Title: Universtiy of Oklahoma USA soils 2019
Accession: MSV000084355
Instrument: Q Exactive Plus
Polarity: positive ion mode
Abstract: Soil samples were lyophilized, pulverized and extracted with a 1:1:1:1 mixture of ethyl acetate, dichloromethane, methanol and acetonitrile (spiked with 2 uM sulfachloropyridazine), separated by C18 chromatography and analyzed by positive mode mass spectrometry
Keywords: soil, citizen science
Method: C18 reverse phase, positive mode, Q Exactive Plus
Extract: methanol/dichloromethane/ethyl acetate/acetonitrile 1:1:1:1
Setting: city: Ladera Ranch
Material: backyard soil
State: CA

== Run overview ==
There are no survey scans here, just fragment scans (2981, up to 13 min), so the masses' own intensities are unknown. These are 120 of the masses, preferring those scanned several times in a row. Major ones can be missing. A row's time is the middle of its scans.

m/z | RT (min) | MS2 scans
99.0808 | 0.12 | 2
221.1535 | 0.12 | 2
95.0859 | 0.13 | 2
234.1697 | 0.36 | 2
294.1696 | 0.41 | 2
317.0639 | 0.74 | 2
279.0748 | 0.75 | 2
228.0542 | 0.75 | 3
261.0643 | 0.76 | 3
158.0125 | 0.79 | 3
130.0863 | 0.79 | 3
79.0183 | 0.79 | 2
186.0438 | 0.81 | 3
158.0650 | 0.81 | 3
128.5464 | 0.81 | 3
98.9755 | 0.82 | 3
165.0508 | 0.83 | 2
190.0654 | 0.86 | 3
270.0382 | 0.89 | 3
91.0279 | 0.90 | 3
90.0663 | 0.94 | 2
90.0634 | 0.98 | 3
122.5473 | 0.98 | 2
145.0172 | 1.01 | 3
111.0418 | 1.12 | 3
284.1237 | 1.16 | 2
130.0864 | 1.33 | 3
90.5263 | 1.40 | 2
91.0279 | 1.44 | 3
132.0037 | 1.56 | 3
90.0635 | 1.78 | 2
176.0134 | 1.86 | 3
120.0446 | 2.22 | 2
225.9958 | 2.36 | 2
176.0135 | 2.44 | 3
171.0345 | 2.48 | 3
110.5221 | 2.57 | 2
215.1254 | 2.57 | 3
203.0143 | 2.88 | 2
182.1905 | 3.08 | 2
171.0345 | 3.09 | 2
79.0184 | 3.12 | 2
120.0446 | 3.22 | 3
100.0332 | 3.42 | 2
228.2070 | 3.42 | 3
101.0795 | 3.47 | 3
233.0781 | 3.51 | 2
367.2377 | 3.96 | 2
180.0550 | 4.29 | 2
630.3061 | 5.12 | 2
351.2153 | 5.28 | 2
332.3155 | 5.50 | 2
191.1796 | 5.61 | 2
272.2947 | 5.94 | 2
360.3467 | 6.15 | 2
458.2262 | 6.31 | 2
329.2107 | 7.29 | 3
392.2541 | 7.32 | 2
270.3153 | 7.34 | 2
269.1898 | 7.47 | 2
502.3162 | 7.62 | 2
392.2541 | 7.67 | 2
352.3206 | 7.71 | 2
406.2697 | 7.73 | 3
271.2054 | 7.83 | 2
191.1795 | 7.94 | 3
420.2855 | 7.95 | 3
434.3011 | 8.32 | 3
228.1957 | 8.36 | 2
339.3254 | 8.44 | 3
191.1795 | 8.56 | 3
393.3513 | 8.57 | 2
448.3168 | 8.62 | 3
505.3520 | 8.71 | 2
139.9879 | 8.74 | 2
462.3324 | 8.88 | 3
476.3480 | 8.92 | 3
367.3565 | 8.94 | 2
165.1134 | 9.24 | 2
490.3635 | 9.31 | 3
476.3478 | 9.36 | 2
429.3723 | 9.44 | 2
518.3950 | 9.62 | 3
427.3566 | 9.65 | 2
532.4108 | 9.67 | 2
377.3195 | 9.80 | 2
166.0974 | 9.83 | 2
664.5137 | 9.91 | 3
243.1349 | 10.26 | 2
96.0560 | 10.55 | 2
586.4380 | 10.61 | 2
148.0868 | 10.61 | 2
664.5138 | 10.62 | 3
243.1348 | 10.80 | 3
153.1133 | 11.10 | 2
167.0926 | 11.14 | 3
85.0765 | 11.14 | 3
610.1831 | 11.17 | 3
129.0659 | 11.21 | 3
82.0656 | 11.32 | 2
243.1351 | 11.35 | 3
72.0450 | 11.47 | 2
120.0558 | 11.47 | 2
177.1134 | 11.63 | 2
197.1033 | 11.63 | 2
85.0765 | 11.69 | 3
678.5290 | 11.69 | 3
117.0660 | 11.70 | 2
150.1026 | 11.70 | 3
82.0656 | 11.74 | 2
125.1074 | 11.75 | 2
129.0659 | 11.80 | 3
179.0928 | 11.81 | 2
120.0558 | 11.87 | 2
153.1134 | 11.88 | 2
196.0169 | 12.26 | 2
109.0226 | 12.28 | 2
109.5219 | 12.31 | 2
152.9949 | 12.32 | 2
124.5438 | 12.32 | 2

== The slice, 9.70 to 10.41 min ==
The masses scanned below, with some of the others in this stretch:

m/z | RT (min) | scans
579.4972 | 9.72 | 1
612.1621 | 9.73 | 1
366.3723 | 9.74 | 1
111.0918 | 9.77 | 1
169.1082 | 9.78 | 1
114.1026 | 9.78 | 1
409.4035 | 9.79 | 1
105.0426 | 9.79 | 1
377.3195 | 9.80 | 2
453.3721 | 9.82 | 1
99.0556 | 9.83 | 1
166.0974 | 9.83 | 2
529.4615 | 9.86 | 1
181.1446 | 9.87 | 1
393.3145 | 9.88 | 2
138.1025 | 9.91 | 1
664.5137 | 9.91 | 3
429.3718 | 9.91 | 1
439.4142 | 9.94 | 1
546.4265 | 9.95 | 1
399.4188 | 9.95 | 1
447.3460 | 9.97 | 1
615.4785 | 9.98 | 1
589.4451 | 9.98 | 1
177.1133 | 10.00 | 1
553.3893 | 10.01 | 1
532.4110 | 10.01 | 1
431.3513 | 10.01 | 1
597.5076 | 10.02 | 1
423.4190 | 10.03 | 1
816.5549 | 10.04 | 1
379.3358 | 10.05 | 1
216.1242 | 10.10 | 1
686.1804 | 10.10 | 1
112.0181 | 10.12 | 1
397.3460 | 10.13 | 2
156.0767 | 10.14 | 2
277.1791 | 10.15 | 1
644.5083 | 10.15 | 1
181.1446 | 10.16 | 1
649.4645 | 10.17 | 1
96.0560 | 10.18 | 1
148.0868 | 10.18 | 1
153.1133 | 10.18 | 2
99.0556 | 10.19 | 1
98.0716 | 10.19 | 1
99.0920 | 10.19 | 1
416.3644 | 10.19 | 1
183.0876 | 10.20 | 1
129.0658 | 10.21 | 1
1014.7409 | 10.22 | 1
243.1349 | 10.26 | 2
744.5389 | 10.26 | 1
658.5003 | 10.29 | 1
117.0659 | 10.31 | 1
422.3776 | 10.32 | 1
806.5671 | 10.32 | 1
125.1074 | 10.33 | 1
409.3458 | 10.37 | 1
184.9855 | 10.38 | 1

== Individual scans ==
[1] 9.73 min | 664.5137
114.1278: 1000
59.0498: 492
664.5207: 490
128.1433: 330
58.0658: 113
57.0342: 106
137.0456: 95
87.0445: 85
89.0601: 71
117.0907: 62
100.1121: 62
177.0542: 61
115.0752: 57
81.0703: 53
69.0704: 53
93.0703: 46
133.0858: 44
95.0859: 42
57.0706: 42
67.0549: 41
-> Tentative composition C39H70NO7+. (p = 0.61).
Fragment ions: 664.5207 C39H70NO7+ (precursor); 177.0542 C10H9O3+; 128.1433 C8H18N+; 117.0907 C6H13O2+; 115.0752 C6H11O2+; 114.1278 C7H16N+; 100.1121 C6H14N+; 95.0859 C7H11+; 93.0703 C7H9+; 87.0445 C4H7O2+; 81.0703 C6H9+; 69.0704 C5H9+; 67.0549 C5H7+; 59.0498 C3H7O+; 58.0658 C3H8N+; 57.0706 C4H9+; 57.0342 C3H5O+

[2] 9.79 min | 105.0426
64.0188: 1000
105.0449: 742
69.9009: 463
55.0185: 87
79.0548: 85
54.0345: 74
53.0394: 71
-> Tentative composition C6H5N2+. (p = 0.72).
Fragment ions: 105.0449 C6H5N2+ (precursor); 64.0188 C4H2N+

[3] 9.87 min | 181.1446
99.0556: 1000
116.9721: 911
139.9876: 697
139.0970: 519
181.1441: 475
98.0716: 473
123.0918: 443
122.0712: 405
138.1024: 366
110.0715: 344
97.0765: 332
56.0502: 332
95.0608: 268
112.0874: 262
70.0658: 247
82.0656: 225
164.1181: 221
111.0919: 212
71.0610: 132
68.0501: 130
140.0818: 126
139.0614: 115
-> Tentative composition C9H17N4+. (p = 0.68).
Fragment ions: 181.1441 C9H17N4+ (precursor); 164.1181 C9H14N3+; 139.0970 C6H11N4+; 138.1024 C7H12N3+; 123.0918 C7H11N2+; 122.0712 C6H8N3+; 112.0874 C5H10N3+; 111.0919 C6H11N2+; 110.0715 C5H8N3+; 98.0716 C4H8N3+; 97.0765 C5H9N2+; 95.0608 C5H7N2+; 82.0656 C5H8N+; 71.0610 C3H7N2+; 70.0658 C4H8N+; 68.0501 C4H6N+; 56.0502 C3H6N+

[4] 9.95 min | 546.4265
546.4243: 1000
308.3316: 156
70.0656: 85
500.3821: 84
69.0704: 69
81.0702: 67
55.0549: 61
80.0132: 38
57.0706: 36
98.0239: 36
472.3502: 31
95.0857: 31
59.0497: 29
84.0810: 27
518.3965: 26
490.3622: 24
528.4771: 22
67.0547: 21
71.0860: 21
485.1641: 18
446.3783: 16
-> Precursor loses C2H4 to 518.3965. Fragments with one fitting formula: 98.0239 C4H4NO2+, 95.0857 C7H11+, 84.0810 C5H10N+, 81.0702 C6H9+, 80.0132 C4H2NO+, 71.0860 C5H11+, 70.0656 C4H8N+, 69.0704 C5H9+, 67.0547 C5H7+, 59.0497 C3H7O+, 57.0706 C4H9+, 55.0549 C4H7+. No confident formula. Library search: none.

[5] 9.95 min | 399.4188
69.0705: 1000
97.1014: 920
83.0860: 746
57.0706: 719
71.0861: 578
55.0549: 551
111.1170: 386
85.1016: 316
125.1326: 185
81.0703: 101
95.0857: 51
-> Ion C26H55O2+, likely [M+H]+ of C26H54O2; structure open. (p = 0.72). Class: Fatty Acyls.
Candidates for C26H54O2 [M+H]+, with the chance of each: hexacosane-1,14-diol, CCCCCCCCCCCCC(O)CCCCCCCCCCCCCO, p=0.07; hexacosane-1,13-diol, CCCCCCCCCCCCCC(O)CCCCCCCCCCCCO, p=0.06; hexacosane-1,7-diol, CCCCCCCCCCCCCCCCCCCC(O)CCCCCCO, p=0.05; 1,26-Hexacosanediol, OCCCCCCCCCCCCCCCCCCCCCCCCCCO, p=0.04; hexacosane-1,10-diol, CCCCCCCCCCCCCCCCC(O)CCCCCCCCCO, p=0.04; none of these, p=0.74
Fragment ions: 125.1326 C9H17+; 111.1170 C8H15+; 97.1014 C7H13+; 95.0857 C7H11+; 85.1016 C6H13+; 83.0860 C6H11+; 81.0703 C6H9+; 71.0861 C5H11+; 69.0705 C5H9+; 57.0706 C4H9+; 55.0549 C4H7+

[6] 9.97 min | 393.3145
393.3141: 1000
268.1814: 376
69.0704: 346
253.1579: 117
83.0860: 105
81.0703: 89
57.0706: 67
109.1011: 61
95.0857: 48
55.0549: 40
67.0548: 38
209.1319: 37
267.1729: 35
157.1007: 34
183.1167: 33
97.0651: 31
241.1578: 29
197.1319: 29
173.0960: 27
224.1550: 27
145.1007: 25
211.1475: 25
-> [M+H]+ of C28H40O; best candidate, uncertain: Ergosta-4,6,8(14),22-tetraen-3-one, CC(C)C(C)C=CC(C)C1CCC2=C3C=CC4=CC(=O)CCC4(C)C3CCC21C. (p = 0.66).
Candidates for C28H40O [M+H]+, with the chance of each: Ergosta-4,6,8(14),22-tetraen-3-one, CC(C)C(C)C=CC(C)C1CCC2=C3C=CC4=CC(=O)CCC4(C)C3CCC21C, p=0.66; none of these, p=0.34
Fragment ions: 393.3141 C28H41O+ (precursor); 268.1814 C19H24O+•; 211.1475 C16H19+; 209.1319 C16H17+; 197.1319 C15H17+; 183.1167 C14H15+; 173.0960 C12H13O+; 157.1007 C12H13+; 145.1007 C11H13+; 109.1011 C8H13+; 97.0651 C6H9O+; 95.0857 C7H11+; 83.0860 C6H11+; 81.0703 C6H9+; 69.0704 C5H9+; 67.0548 C5H7+; 57.0706 C4H9+; 55.0549 C4H7+

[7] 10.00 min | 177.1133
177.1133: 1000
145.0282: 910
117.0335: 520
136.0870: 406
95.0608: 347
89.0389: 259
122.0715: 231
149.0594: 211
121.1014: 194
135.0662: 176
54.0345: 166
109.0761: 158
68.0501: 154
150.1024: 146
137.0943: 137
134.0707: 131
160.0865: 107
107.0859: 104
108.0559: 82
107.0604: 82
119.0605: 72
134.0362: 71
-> The ion is C9H13N4+. (p = 0.98).
Fragment ions: 177.1133 C9H13N4+ (precursor); 160.0865 C9H10N3+; 150.1024 C8H12N3+; 137.0943 C7H11N3+•; 136.0870 C7H10N3+; 135.0662 C6H7N4+; 134.0707 C7H8N3+; 122.0715 C6H8N3+; 119.0605 C7H7N2+; 109.0761 C6H9N2+; 108.0559 C5H6N3+; 107.0604 C6H7N2+; 95.0608 C5H7N2+; 89.0389 C7H5+; 68.0501 C4H6N+; 54.0345 C3H4N+

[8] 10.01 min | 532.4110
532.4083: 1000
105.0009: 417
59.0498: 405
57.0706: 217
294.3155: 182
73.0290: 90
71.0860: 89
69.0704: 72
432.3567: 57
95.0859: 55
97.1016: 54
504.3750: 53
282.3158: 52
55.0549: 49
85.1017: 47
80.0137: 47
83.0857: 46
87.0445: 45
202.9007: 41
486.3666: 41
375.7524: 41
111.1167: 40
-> Tentatively CCCCCCCCCCCCOC(=O)CCSCCC(=O)OCCCCCCC(O)CCCCC or a related isomer (C30H58O5S, [M+H]+). The selected precursor is its M+1 isotope peak. (p = 0.59)

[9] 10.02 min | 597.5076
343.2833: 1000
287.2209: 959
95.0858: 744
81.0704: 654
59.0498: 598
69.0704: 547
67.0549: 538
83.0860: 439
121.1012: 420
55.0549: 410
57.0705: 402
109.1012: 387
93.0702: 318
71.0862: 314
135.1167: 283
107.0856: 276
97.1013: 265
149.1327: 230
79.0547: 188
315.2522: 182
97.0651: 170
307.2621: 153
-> Formula candidates: C36H69O6+, score 0.86. The first would be C36H68O6 as [M+H]+. Assuming C36H69O6+: assigned product ions: 343.2833 C20H39O4+, 315.2522 C18H35O4+, 287.2209 C16H31O4+, 149.1327 C11H17+, 135.1167 C10H15+, 121.1012 C9H13+, 109.1012 C8H13+, 107.0856 C8H11+, 97.1013 C7H13+, 97.0651 C6H9O+, 95.0858 C7H11+, 93.0702 C7H9+, 83.0860 C6H11+, 81.0704 C6H9+, 79.0547 C6H7+, 71.0862 C5H11+, 69.0704 C5H9+, 67.0549 C5H7+, 59.0498 C3H7O+, 57.0705 C4H9+, 55.0549 C4H7+. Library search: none.

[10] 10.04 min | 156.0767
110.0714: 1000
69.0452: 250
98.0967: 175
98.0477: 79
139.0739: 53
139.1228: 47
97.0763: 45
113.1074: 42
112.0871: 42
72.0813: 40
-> [M+H]+ of C6H9N3O2, probably histidine, NC(Cc1c[nH]cn1)C(=O)O. (p = 0.76).
Candidates for C6H9N3O2 [M+H]+, with the chance of each: histidine, NC(Cc1c[nH]cn1)C(=O)O, p=0.76; none of these, p=0.24
Fragment ions: 112.0871 C5H10N3+; 110.0714 C5H8N3+ histidine immonium; 97.0763 C5H9N2+; 72.0813 C4H10N+; 69.0452 C3H5N2+

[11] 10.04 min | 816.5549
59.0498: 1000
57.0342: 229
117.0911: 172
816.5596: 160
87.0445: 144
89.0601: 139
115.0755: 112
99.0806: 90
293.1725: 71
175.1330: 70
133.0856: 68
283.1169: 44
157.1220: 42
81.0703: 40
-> Fragments with one fitting formula: 117.0911 C6H13O2+, 115.0755 C6H11O2+, 99.0806 C6H11O+, 89.0601 C4H9O2+, 87.0445 C4H7O2+, 59.0498 C3H7O+, 57.0342 C3H5O+. No confident formula. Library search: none.

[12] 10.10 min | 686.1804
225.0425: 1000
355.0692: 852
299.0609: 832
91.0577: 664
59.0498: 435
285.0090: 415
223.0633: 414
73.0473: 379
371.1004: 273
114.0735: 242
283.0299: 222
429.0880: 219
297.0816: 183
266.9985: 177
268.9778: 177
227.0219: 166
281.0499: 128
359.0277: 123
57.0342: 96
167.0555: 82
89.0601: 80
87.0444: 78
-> Fragments with one fitting formula: 89.0601 C4H9O2+, 87.0444 C4H7O2+, 59.0498 C3H7O+, 57.0342 C3H5O+. No confident formula. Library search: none.

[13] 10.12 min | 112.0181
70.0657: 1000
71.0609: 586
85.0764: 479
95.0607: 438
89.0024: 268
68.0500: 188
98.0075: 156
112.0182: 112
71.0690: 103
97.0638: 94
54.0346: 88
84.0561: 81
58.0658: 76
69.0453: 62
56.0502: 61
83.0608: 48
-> No confident formula. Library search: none.

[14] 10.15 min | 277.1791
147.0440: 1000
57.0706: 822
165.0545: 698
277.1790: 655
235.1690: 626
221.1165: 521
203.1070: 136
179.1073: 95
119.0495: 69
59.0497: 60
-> [M+H]+ of C17H24O3; best candidate, uncertain: 3,5-Di-tert-butyl-4-hydroxycinnamic acid, (E)-, CC(C)(C)c1cc(C=CC(=O)O)cc(C(C)(C)C)c1O. (p = 0.69). Class: Cinnamic acids and derivatives.
Candidates for C17H24O3 [M+H]+, with the chance of each: 3,5-Di-tert-butyl-4-hydroxycinnamic acid, (E)-, CC(C)(C)c1cc(C=CC(=O)O)cc(C(C)(C)C)c1O, p=0.69; 6,8-ditert-butyl-2-hydroxy-2,3-dihydrochromen-4-one, CC(C)(C)c1cc2c(c(C(C)(C)C)c1)OC(O)CC2=O, p=0.04; none of these, p=0.27
Fragment ions: 277.1790 C17H25O3+ (precursor); 235.1690 C15H23O2+; 221.1165 C13H17O3+; 203.1070 C13H15O2+; 179.1073 C11H15O2+; 165.0545 C9H9O3+; 147.0440 C9H7O2+; 119.0495 C8H7O+; 59.0497 C3H7O+; 57.0706 C4H9+

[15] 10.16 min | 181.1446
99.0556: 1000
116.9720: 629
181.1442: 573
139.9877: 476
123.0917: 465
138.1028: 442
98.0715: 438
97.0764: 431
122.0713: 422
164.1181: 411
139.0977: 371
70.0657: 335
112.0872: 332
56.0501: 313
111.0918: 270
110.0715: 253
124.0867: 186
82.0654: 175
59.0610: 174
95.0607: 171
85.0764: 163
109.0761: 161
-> Tentative composition C9H17N4+. (p = 0.68).
Fragment ions: 181.1442 C9H17N4+ (precursor); 164.1181 C9H14N3+; 139.0977 C6H11N4+; 138.1028 C7H12N3+; 124.0867 C6H10N3+; 123.0917 C7H11N2+; 122.0713 C6H8N3+; 112.0872 C5H10N3+; 111.0918 C6H11N2+; 110.0715 C5H8N3+; 109.0761 C6H9N2+; 98.0715 C4H8N3+; 97.0764 C5H9N2+; 95.0607 C5H7N2+; 85.0764 C4H9N2+; 82.0654 C5H8N+; 70.0657 C4H8N+; 59.0610 C2H7N2+; 56.0501 C3H6N+

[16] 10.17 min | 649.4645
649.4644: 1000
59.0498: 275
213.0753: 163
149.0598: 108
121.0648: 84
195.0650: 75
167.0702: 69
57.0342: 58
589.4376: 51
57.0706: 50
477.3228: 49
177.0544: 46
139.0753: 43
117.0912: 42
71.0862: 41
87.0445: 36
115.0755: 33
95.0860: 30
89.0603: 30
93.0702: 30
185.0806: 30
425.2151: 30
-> Fragments with one fitting formula: 121.0648 C8H9O+, 117.0912 C6H13O2+, 115.0755 C6H11O2+, 95.0860 C7H11+, 93.0702 C7H9+, 89.0603 C4H9O2+, 87.0445 C4H7O2+, 71.0862 C5H11+, 59.0498 C3H7O+, 57.0706 C4H9+, 57.0342 C3H5O+. Formula candidates: C36H66NaO8+, score 0.24. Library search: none.

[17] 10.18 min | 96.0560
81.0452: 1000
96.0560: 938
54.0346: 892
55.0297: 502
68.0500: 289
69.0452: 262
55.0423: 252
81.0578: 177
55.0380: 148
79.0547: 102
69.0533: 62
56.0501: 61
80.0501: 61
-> Tentative composition C4H6N3+. (p = 0.70).
Candidates for C4H5N3 [M+H]+, with the chance of each: 2-aminopyrimidine, Nc1ncccn1, p=0.14; none of these, p=0.86
Fragment ions: 96.0560 C4H6N3+ (precursor); 69.0452 C3H5N2+; 56.0501 C3H6N+; 55.0297 C2H3N2+; 54.0346 C3H4N+

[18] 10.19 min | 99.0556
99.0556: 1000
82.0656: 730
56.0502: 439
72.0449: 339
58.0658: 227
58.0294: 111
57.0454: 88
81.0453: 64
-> Ion C4H7N2O+, likely [M+H]+ of C4H6N2O; structure open. (p = 0.87).
Fragment ions: 99.0556 C4H7N2O+ (precursor); 81.0453 C4H5N2+; 72.0449 C3H6NO+; 58.0294 C2H4NO+; 57.0454 C2H5N2+; 56.0502 C3H6N+

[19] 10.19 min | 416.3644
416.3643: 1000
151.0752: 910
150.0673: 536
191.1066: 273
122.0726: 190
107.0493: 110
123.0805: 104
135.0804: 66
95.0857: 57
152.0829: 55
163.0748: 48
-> Fragments with one fitting formula: 135.0804 C9H11O+, 123.0805 C8H11O+, 107.0493 C7H7O+, 95.0857 C7H11+. No confident formula. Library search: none.

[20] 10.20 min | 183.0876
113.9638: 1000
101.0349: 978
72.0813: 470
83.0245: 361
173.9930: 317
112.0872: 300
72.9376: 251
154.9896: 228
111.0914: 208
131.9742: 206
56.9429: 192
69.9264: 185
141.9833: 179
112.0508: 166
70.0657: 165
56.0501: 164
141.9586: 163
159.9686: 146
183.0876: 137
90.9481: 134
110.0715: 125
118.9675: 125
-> Fragments with one fitting formula: 112.0872 C5H10N3+, 112.0508 C4H6N3O+, 111.0914 C6H11N2+, 110.0715 C5H8N3+, 101.0349 C3H5N2O2+, 83.0245 C3H3N2O+, 72.0813 C4H10N+, 70.0657 C4H8N+, 56.0501 C3H6N+. No confident formula. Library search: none.

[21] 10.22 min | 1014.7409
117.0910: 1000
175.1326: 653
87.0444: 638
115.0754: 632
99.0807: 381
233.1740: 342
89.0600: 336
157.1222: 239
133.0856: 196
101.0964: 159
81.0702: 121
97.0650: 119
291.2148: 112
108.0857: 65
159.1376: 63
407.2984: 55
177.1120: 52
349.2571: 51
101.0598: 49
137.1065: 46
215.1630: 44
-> Fragments with one fitting formula: 157.1222 C9H17O2+, 117.0910 C6H13O2+, 115.0754 C6H11O2+, 101.0964 C6H13O+, 99.0807 C6H11O+, 97.0650 C6H9O+, 89.0600 C4H9O2+, 87.0444 C4H7O2+, 81.0702 C6H9+. No confident formula. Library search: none.

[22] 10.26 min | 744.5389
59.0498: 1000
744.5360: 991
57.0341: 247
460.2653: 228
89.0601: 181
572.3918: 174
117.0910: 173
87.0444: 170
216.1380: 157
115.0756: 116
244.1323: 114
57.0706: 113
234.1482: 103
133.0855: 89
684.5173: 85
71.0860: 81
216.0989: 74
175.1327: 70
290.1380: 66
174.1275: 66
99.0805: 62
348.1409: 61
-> Fragments with one fitting formula: 174.1275 C12H16N+, 117.0910 C6H13O2+, 115.0756 C6H11O2+, 99.0805 C6H11O+, 89.0601 C4H9O2+, 87.0444 C4H7O2+, 71.0860 C5H11+, 59.0498 C3H7O+, 57.0341 C3H5O+. No confident formula. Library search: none.

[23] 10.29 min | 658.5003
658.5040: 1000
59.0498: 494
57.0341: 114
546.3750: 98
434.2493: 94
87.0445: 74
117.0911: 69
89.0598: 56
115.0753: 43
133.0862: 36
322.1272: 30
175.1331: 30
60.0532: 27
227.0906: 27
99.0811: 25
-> Fragments with one fitting formula: 133.0862 C6H13O3+, 117.0911 C6H13O2+, 115.0753 C6H11O2+, 99.0811 C6H11O+, 89.0598 C4H9O2+, 87.0445 C4H7O2+, 59.0498 C3H7O+, 57.0341 C3H5O+. No confident formula. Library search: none.

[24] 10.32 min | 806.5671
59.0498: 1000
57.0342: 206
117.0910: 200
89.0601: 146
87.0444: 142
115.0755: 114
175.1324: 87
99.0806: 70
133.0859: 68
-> Fragments with one fitting formula: 133.0859 C6H13O3+, 117.0910 C6H13O2+, 115.0755 C6H11O2+, 99.0806 C6H11O+, 89.0601 C4H9O2+, 87.0444 C4H7O2+, 59.0498 C3H7O+, 57.0342 C3H5O+. No confident formula. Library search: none.

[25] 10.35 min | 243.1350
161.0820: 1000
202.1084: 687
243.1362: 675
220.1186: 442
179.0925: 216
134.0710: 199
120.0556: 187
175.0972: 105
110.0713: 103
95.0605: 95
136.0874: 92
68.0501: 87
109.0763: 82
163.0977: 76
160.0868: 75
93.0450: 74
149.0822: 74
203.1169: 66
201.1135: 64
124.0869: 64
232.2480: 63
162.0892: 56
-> Fragments with one fitting formula: 163.0977 C8H11N4+, 161.0820 C8H9N4+, 160.0868 C9H10N3+, 149.0822 C7H9N4+, 134.0710 C7H8N3+, 120.0556 C6H6N3+, 110.0713 C5H8N3+, 109.0763 C6H9N2+, 95.0605 C5H7N2+, 93.0450 C5H5N2+, 68.0501 C4H6N+. No confident formula. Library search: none.

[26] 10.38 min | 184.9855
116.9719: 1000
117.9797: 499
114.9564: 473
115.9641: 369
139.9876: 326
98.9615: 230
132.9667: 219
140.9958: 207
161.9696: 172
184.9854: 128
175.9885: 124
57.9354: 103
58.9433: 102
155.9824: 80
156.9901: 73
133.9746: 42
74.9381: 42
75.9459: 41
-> Reads as inorganic or metal-containing ion. (p = 0.80)

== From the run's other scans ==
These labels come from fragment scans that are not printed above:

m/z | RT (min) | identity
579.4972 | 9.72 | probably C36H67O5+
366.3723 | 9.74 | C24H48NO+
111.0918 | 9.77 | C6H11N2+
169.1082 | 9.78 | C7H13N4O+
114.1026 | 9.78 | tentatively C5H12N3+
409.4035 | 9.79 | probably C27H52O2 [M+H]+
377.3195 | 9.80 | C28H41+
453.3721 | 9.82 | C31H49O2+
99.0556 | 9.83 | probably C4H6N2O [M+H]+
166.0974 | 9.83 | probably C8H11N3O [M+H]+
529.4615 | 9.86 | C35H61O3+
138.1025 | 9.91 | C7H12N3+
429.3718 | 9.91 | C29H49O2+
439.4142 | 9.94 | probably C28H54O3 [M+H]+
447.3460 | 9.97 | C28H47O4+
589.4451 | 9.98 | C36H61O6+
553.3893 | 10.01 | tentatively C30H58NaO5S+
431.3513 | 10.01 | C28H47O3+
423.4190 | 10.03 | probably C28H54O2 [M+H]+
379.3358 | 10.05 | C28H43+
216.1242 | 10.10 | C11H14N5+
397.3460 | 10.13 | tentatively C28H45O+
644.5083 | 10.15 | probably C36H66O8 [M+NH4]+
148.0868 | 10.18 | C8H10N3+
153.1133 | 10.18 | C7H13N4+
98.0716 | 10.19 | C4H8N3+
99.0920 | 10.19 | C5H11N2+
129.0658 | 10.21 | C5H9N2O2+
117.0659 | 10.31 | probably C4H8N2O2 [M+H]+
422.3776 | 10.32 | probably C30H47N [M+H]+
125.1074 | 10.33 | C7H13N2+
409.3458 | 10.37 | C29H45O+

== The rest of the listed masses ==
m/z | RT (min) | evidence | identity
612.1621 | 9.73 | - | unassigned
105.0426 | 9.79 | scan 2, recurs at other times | tentatively C6H5N2+ (perhaps background, or a peak's tail)
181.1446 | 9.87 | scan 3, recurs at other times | tentatively C9H17N4+ (perhaps background, or a peak's tail)
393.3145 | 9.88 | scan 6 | tentatively Ergosta-4,6,8(14),22-tetraen-3-one, C28H40O [M+H]+
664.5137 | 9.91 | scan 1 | tentatively C39H70NO7+
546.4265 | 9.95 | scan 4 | unassigned
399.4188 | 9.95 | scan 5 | probably C26H54O2 [M+H]+
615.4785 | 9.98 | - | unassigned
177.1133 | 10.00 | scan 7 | C9H13N4+
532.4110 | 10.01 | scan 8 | perhaps an isotope peak of C30H59O5S+
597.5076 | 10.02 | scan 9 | unassigned
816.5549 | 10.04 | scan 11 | unassigned
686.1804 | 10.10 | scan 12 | unassigned
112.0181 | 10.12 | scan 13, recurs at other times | unassigned (perhaps background, or a peak's tail)
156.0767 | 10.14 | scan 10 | likely histidine, C6H9N3O2 [M+H]+
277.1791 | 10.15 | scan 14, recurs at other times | tentatively 3,5-Di-tert-butyl-4-hydroxycinnamic acid, (E)-, C17H24O3 [M+H]+, usually a lab contaminant (perhaps background, or a peak's tail)
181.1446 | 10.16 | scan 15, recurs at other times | tentatively C9H17N4+ (perhaps background, or a peak's tail)
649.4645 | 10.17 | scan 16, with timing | probably [M+Na]+ of the molecule that gives 644.5083 (C36H66O8)
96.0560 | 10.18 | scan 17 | tentatively C4H6N3+
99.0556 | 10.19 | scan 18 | probably C4H6N2O [M+H]+
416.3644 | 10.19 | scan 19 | unassigned
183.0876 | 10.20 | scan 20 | unassigned
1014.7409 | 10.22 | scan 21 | unassigned
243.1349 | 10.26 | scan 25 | unassigned
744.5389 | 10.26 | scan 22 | unassigned
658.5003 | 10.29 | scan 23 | unassigned
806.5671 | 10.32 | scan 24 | unassigned
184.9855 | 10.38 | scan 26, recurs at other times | probably an inorganic or metal-containing ion (perhaps background, or a peak's tail)

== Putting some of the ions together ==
- At 10.15 min, 2 masses probably come from one molecule, C36H66O8: 644.5083 [M+NH4]+ and 649.4645 [M+Na]+.